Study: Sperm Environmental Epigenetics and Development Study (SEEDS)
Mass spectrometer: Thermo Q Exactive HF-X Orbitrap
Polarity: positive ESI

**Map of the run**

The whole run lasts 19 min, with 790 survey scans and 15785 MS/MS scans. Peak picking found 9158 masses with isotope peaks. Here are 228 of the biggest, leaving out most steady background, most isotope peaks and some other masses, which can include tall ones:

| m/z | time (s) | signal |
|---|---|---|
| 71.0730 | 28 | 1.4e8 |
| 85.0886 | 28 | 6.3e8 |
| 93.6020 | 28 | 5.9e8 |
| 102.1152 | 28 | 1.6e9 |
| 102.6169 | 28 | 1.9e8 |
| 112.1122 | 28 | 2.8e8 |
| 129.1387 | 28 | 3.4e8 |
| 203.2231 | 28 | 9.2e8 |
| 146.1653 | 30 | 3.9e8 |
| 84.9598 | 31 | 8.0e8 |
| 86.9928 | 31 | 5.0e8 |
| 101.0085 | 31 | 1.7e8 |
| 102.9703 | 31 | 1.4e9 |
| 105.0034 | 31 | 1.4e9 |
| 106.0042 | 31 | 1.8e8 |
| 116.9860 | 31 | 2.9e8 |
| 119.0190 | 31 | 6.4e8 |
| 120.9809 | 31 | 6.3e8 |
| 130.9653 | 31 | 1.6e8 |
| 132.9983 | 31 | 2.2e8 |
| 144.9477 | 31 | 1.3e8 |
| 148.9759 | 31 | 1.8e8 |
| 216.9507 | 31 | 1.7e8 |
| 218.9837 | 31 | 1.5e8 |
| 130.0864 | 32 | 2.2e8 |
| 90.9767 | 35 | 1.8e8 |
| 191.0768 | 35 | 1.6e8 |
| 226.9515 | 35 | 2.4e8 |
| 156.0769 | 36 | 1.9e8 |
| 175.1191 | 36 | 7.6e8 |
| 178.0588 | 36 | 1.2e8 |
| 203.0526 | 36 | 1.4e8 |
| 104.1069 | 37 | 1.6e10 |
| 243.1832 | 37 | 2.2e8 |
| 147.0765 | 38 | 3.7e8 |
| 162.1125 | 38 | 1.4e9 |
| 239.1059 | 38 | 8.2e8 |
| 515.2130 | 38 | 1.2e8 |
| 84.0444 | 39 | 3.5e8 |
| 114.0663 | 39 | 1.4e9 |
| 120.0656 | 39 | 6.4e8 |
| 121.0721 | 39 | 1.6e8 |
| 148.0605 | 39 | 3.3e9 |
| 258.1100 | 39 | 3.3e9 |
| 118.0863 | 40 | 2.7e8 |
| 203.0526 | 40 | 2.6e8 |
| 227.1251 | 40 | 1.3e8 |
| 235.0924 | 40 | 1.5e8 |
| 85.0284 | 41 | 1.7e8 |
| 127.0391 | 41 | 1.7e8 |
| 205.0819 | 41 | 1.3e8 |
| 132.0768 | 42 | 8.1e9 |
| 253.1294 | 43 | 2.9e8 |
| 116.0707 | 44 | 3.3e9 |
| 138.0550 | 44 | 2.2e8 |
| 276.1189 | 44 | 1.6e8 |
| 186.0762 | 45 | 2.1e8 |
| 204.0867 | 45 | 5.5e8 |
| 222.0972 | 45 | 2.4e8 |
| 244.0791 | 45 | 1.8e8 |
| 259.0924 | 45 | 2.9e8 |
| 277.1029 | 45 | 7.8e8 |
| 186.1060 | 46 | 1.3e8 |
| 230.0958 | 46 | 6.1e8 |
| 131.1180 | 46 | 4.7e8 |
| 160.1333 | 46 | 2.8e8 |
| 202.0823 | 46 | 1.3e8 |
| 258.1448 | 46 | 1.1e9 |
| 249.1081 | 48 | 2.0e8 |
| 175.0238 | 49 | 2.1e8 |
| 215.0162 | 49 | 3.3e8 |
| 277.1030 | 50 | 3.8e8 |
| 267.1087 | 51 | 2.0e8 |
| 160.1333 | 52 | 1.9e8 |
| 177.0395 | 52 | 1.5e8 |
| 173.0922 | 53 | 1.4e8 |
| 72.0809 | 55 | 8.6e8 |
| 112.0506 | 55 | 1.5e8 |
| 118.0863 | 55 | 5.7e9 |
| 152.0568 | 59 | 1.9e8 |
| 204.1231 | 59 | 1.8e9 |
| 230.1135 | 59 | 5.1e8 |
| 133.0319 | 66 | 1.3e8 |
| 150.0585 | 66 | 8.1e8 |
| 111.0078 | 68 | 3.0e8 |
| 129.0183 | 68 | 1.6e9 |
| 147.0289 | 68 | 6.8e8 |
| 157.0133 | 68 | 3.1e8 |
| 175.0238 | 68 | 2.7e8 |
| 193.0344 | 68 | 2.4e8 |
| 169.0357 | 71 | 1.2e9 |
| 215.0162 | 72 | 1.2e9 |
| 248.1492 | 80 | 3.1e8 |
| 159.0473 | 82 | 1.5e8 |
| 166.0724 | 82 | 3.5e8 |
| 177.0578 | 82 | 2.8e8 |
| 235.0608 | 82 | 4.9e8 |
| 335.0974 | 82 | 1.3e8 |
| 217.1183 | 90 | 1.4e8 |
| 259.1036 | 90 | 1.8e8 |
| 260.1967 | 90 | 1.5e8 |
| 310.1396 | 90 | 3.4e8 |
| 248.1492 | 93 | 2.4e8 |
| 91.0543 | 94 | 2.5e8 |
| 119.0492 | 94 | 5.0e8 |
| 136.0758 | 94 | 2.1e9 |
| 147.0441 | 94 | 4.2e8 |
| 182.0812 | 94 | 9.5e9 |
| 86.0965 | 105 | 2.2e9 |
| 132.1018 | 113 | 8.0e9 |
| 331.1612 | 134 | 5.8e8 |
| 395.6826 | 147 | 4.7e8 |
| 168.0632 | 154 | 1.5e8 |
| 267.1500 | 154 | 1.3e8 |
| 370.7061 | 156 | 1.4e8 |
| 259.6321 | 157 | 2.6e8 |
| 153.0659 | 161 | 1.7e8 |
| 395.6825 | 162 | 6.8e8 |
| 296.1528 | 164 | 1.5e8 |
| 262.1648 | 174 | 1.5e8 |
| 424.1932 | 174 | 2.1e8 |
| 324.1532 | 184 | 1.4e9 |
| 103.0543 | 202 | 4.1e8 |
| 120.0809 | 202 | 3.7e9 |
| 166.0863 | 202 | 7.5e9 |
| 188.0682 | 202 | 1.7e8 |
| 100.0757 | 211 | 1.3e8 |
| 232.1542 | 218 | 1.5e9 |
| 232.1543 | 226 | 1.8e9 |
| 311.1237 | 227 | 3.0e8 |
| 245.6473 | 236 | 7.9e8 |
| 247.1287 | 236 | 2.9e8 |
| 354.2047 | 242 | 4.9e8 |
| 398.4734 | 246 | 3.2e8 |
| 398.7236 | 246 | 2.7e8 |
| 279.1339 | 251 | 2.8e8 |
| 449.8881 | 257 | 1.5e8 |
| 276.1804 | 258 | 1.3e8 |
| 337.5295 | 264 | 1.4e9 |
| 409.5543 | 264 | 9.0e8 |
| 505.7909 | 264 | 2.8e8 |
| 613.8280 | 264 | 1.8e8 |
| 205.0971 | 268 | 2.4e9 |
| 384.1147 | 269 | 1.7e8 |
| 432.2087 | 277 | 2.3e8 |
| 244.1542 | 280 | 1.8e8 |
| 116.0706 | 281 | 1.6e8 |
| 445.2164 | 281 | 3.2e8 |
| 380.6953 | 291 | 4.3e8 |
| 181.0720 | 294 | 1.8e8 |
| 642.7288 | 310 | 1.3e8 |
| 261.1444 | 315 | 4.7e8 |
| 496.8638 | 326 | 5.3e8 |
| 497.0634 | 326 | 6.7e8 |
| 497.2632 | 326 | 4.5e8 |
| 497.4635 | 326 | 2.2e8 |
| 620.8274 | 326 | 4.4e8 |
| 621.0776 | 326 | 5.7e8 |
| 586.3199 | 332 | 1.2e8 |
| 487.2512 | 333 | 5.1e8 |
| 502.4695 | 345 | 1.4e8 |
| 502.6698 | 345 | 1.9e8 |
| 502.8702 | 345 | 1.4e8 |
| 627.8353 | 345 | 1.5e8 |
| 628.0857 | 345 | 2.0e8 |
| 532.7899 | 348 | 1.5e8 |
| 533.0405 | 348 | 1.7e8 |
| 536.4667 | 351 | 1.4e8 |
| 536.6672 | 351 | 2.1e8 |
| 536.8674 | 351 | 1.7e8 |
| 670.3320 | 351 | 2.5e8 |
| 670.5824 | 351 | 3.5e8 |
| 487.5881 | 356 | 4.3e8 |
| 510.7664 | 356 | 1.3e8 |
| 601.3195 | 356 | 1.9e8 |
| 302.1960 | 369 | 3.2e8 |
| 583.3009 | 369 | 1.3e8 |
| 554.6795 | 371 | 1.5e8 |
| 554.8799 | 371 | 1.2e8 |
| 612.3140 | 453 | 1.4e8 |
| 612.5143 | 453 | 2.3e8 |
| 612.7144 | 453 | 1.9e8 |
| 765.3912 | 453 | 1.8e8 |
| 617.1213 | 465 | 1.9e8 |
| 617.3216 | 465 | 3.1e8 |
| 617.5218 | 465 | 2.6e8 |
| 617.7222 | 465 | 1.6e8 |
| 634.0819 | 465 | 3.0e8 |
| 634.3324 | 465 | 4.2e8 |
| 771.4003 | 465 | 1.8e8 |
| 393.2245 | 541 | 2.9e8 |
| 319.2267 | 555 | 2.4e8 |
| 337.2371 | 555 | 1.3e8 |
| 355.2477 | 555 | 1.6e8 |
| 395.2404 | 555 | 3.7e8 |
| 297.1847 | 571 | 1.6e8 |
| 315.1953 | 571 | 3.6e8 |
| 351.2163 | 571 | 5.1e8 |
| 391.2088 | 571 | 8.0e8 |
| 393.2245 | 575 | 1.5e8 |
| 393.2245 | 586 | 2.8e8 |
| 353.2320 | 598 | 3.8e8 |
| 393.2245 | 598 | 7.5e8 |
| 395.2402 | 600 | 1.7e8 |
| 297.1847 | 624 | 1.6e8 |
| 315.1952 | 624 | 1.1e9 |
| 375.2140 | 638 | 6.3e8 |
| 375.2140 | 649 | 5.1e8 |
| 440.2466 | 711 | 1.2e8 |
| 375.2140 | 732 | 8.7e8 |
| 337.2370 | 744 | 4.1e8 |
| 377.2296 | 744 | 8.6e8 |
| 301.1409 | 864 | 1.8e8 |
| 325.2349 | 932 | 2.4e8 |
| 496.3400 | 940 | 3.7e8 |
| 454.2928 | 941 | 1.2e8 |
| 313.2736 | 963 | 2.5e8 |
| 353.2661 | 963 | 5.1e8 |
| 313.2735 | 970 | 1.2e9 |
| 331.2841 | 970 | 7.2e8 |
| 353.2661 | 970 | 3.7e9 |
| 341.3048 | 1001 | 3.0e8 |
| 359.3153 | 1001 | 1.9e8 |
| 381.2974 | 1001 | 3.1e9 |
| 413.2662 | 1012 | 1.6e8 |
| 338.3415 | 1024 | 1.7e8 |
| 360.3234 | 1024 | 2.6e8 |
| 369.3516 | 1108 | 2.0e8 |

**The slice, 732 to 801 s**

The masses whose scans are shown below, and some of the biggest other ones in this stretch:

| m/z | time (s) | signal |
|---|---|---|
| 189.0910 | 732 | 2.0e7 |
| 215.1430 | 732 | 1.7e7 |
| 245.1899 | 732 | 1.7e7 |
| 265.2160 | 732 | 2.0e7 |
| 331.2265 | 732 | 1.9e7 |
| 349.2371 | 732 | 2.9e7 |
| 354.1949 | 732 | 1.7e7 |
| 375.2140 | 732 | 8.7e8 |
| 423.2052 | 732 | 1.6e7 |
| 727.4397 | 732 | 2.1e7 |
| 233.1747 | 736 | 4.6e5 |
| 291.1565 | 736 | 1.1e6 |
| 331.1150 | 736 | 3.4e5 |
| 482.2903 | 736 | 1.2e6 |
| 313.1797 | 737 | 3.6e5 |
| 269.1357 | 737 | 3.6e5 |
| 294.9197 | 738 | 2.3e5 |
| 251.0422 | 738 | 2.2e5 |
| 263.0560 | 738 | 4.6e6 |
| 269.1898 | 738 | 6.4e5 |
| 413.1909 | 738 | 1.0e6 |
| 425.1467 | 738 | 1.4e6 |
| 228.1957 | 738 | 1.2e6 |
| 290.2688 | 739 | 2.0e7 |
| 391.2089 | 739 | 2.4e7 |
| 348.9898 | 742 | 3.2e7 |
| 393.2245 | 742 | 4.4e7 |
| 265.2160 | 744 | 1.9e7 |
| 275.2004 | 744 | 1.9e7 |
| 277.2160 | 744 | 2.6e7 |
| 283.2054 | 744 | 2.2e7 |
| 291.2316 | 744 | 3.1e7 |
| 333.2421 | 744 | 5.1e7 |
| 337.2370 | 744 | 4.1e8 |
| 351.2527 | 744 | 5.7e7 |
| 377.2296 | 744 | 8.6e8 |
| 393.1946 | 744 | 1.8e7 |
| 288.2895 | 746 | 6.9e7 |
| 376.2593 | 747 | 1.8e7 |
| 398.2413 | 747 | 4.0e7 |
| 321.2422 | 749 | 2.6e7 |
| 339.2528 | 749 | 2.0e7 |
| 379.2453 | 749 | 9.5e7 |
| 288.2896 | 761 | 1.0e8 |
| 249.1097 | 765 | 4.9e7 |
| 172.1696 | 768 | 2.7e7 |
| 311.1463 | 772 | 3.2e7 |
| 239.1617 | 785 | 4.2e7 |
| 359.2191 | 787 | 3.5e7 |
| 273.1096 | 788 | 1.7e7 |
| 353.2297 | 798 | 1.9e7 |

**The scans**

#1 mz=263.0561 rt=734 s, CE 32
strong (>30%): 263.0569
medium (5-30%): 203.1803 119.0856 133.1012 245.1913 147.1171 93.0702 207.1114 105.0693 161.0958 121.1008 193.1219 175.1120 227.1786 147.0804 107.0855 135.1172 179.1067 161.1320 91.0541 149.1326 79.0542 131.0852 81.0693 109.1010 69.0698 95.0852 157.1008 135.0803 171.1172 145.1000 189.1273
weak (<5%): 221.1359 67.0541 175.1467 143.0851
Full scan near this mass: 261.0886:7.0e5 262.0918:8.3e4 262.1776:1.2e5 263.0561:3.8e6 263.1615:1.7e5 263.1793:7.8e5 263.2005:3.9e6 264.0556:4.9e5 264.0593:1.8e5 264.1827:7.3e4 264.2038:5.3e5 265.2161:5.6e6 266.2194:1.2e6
Likely inorganic or metal-containing ion. This scan alone may not settle the call. The spectrum may be mixed.

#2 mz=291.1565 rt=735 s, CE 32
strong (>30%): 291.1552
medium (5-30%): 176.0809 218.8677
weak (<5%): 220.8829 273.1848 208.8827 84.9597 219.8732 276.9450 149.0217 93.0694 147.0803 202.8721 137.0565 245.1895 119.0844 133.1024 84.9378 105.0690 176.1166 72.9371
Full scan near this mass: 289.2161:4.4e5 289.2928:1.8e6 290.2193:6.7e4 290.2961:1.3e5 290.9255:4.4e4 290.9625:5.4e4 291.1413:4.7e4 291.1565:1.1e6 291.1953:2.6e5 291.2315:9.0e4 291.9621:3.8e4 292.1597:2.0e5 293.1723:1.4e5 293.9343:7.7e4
Best ion formula, uncertain: C15H24NaO4+. This scan alone may not settle the call.
Assigned peaks: m/z 93.0694 C7H9+; m/z 137.0565 C6H10NaO2+; m/z 147.0803 C10H11O+; m/z 149.0217 C6H6NaO3+; m/z 291.1552 precursor

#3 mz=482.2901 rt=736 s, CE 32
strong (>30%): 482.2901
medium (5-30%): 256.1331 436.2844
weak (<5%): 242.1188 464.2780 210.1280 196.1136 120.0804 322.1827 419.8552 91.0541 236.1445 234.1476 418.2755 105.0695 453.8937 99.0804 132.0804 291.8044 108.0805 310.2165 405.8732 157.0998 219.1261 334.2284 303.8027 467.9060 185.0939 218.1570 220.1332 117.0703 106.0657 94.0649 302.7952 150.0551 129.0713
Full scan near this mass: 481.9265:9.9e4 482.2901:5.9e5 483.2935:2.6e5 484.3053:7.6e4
Ion formula C29H40NO5+; adduct and structure open.
Assigned peaks: m/z 91.0541 C7H7+; m/z 94.0649 C6H8N+; m/z 99.0804 C6H11O+; m/z 105.0695 C8H9+; m/z 106.0657 C7H8N+; m/z 108.0805 C7H10N+; m/z 117.0703 C9H9+; m/z 120.0804 C8H10N+; m/z 132.0804 C9H10N+; m/z 150.0551 C8H8NO2+; m/z 210.1280 C15H16N+; m/z 220.1332 C13H18NO2+; m/z 236.1445 C17H18N+; m/z 256.1331 C16H18NO2+; m/z 310.2165 C21H28NO+; m/z 418.2755 C28H36NO2+ (loss of CH2O2 + H2O); m/z 436.2844 C28H38NO3+ (loss of CH2O2); m/z 482.2901 precursor

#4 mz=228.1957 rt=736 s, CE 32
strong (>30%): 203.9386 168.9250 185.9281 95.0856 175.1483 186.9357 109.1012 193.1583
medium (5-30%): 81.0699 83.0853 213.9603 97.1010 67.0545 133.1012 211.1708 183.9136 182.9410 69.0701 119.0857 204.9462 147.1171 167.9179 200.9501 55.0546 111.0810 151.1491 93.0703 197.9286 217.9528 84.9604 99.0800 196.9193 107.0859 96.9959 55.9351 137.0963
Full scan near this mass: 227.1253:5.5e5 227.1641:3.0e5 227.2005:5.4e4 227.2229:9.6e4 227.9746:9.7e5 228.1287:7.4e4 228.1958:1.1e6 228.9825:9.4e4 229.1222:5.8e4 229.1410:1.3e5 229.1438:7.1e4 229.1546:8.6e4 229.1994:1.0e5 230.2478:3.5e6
Ion formula C13H26NO2+; adduct and structure open.

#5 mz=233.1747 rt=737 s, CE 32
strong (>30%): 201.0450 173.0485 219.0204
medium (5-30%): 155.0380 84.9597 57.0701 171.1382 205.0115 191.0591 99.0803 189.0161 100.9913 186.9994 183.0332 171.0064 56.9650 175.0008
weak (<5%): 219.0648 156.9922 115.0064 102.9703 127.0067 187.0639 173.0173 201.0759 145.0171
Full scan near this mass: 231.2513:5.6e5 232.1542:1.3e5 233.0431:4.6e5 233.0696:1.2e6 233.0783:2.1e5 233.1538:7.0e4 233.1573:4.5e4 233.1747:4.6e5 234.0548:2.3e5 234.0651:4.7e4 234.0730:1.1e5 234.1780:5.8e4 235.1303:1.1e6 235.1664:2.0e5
Best ion formula, uncertain: C12H25O4+. This spectrum alone may not be enough to confirm it. Some main peaks are unassigned, so the spectrum may be mixed. The spectrum may be mixed.

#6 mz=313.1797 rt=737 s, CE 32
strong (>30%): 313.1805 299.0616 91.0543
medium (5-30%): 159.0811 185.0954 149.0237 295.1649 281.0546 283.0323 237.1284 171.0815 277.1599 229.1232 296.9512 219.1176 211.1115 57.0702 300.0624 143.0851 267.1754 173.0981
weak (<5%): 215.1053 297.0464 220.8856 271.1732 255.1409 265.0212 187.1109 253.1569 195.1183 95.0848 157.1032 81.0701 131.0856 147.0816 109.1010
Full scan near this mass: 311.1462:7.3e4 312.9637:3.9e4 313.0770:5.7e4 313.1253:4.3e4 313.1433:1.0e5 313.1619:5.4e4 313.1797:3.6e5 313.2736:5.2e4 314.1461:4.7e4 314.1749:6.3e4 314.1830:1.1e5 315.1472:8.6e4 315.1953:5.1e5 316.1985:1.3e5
Losses from the precursor: 2 H2O to 277.1599. Small ions: 143.0851 C11H11+, 131.0856 C10H11+, 91.0543 C7H7+, 81.0701 C6H9+, 57.0702 C4H9+. Possible markers: 91.0543 (benzyl or tropylium).

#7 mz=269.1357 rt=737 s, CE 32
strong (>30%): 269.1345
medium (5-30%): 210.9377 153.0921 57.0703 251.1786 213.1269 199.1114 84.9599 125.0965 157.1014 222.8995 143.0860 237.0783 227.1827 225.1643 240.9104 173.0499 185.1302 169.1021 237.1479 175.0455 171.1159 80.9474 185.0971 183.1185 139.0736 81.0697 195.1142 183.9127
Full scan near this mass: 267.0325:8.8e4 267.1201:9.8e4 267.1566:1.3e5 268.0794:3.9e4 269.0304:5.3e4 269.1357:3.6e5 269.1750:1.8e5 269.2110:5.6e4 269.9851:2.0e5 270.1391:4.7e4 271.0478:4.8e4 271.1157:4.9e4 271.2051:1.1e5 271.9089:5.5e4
Small ions: 157.1014 C12H13+, 143.0860 C11H11+, 125.0965 C8H13O+, 81.0697 C6H9+, 57.0703 C4H9+.

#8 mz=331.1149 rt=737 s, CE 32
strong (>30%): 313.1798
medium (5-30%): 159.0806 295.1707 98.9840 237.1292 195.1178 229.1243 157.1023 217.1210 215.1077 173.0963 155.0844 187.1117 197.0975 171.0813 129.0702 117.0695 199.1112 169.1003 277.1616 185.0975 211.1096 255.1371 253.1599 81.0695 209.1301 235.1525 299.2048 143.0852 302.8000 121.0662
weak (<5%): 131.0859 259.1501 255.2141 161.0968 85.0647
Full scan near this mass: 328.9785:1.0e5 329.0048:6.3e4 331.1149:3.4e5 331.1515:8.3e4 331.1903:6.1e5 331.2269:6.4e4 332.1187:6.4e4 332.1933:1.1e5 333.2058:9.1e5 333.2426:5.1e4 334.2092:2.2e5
Small ions: 143.0852 C11H11+, 129.0702 C10H9+, 117.0695 C9H9+, 81.0695 C6H9+. The spectrum may be mixed.

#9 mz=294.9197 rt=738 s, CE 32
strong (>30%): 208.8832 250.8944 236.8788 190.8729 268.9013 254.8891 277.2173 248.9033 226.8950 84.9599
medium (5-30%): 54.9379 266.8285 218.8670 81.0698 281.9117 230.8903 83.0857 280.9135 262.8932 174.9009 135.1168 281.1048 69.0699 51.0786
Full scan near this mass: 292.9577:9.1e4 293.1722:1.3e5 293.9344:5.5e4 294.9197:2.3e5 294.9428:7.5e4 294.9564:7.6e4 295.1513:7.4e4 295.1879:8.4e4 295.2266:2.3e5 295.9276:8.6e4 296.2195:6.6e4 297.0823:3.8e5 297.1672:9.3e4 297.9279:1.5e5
Likely inorganic or metal-containing ion. The spectrum may be mixed.

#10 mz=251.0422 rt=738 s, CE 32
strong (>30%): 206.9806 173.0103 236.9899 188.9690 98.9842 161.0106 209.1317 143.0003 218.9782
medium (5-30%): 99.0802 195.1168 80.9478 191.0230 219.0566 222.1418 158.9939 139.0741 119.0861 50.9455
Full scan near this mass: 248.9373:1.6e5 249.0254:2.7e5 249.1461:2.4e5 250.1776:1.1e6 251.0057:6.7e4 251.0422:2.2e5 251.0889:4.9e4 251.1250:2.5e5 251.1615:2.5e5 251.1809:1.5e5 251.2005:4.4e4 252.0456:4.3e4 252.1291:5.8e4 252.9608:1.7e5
Small ions: 99.0802 C6H11O+. The spectrum may be mixed.

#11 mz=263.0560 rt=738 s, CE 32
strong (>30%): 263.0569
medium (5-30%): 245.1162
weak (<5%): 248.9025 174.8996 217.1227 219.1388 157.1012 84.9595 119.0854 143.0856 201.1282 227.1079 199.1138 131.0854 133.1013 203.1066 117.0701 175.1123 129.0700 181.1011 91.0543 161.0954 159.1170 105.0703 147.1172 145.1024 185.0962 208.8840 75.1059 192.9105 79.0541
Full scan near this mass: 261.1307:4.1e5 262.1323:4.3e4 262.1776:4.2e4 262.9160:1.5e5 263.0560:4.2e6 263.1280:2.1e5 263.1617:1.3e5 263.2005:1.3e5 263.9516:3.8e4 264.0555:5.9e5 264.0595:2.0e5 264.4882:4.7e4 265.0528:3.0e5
Likely inorganic or metal-containing ion. This scan alone may not settle the call.

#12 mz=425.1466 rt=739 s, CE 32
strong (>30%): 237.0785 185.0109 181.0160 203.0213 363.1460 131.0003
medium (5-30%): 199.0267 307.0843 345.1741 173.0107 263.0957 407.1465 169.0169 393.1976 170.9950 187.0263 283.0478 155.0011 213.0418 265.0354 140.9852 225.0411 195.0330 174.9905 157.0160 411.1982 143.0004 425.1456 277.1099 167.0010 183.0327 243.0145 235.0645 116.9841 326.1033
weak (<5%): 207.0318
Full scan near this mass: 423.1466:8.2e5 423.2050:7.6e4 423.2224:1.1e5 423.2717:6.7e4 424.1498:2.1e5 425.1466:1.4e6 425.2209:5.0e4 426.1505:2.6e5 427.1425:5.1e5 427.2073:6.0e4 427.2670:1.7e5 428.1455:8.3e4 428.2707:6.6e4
Formula candidates: C20H26ClN2O6+ 0.10.

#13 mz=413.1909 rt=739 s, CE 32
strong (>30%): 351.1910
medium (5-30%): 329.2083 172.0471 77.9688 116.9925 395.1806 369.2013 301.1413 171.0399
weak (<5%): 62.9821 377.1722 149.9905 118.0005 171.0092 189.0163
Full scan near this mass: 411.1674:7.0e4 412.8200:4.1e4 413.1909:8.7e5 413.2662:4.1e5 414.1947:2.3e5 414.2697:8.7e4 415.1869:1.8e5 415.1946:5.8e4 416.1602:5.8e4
Losses from the precursor: H2O to 395.1806. Small ions: 171.0399 C6H7N2O4+.

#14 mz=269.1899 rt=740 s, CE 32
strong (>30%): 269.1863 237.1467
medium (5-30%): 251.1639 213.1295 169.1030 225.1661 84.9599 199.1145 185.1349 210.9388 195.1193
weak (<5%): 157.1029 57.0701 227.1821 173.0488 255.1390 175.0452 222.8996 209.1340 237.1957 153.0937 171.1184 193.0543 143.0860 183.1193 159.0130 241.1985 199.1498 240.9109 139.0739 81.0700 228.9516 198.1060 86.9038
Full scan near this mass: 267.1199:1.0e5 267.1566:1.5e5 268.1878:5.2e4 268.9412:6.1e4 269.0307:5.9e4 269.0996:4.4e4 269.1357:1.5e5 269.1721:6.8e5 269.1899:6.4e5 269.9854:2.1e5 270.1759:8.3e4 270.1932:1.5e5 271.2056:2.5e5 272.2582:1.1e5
Small ions: 143.0860 C11H11+, 81.0700 C6H9+, 57.0701 C4H9+. The spectrum may be mixed.

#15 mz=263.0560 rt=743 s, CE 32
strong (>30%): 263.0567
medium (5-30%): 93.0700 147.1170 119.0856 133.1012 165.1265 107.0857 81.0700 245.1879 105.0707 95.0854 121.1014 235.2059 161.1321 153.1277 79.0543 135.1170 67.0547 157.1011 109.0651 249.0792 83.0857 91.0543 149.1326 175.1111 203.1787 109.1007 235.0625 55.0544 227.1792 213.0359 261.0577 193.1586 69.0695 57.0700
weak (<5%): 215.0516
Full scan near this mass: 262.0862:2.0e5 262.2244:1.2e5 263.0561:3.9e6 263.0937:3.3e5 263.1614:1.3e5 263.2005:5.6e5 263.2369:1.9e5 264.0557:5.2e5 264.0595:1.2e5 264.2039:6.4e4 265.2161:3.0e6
Likely inorganic or metal-containing ion. This scan alone may not settle the call.

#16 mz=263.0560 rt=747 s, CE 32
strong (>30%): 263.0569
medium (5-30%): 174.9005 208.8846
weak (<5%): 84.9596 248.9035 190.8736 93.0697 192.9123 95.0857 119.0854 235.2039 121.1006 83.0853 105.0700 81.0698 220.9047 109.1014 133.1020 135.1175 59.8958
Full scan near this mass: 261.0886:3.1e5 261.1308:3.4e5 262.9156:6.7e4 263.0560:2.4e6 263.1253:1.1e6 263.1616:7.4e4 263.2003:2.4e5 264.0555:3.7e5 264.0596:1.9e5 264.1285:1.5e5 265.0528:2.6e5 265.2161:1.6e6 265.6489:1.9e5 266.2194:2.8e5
Likely inorganic or metal-containing ion. This scan alone may not settle the call.

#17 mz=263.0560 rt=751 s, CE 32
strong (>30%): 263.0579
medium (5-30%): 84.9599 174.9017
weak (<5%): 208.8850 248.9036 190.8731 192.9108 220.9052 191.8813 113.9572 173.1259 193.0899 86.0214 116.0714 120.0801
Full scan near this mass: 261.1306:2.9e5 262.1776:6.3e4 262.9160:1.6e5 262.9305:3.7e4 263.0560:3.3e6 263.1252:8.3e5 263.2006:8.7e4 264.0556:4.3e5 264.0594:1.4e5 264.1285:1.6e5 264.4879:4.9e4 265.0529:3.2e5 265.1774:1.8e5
Likely inorganic or metal-containing ion.

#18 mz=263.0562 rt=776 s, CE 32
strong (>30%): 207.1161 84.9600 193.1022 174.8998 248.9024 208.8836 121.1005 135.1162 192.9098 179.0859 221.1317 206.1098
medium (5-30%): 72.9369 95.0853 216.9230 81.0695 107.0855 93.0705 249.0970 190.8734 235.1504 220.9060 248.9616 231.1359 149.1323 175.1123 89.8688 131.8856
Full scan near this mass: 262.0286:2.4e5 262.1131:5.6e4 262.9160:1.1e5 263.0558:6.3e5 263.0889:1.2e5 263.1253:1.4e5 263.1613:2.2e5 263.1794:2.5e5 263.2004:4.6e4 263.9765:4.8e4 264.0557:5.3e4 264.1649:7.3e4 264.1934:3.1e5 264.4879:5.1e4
Likely inorganic or metal-containing ion. This scan alone may not settle the call. The spectrum may be mixed.

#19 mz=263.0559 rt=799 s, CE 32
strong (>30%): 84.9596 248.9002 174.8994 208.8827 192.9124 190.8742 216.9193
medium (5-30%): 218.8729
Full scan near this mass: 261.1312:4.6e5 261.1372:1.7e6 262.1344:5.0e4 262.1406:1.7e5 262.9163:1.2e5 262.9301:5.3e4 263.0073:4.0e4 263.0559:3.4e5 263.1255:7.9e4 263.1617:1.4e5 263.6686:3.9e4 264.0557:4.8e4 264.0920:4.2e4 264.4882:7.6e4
Likely inorganic or metal-containing ion. The spectrum may be mixed.

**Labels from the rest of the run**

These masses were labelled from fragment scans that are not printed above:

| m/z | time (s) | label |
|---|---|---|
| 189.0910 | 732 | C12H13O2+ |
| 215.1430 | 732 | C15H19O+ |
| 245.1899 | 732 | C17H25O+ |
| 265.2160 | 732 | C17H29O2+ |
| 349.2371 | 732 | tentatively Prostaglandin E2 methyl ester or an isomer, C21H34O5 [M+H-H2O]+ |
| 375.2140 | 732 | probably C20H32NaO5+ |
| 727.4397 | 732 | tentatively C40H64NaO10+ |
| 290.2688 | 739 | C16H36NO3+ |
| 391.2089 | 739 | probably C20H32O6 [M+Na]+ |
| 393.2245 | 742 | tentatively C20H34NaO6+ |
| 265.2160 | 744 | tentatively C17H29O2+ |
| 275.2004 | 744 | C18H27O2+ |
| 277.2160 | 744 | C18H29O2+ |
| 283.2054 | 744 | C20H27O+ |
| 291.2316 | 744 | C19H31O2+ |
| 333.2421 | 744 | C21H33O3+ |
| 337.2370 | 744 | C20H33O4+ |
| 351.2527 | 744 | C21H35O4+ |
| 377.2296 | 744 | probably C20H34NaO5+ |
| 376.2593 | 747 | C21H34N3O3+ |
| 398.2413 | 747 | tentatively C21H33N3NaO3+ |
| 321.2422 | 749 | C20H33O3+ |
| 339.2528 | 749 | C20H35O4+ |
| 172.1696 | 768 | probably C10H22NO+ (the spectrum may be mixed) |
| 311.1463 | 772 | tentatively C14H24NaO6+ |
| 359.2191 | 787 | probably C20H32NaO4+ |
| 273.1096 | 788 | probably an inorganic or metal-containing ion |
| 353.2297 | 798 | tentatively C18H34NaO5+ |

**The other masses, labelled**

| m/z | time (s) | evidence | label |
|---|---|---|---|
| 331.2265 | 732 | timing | probably [M+H-2H2O]+ of the molecule that gives 349.2371 (tentatively Prostaglandin E2 methyl ester or an isomer) |
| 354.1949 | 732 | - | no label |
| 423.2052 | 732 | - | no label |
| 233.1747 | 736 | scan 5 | tentatively C12H25O4+ (the spectrum may be mixed) |
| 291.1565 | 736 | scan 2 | tentatively C15H24NaO4+ |
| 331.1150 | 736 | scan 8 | no label |
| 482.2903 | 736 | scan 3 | C29H40NO5+ |
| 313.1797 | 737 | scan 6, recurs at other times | no label (perhaps background, or a peak's tail) |
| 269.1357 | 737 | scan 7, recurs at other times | no label (perhaps background, or a peak's tail) |
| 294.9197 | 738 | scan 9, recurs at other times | probably an inorganic or metal-containing ion (perhaps background, or a peak's tail) |
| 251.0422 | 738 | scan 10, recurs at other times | no label (perhaps background, or a peak's tail) |
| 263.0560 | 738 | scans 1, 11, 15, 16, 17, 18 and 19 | probably an inorganic or metal-containing ion |
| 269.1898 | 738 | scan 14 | no label |
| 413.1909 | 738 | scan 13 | no label |
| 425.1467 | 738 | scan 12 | no label |
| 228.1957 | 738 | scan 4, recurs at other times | probably C13H26NO2+ (perhaps background, or a peak's tail) |
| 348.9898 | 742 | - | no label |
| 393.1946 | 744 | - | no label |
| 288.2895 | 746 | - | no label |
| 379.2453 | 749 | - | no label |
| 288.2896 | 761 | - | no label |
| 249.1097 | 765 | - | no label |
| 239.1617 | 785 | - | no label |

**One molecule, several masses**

- At 732 s, 2 masses probably come from one molecule, tentatively Prostaglandin E2 methyl ester or an isomer (C21H34O5): 349.2371 [M+H-H2O]+ and 331.2265 [M+H-2H2O]+.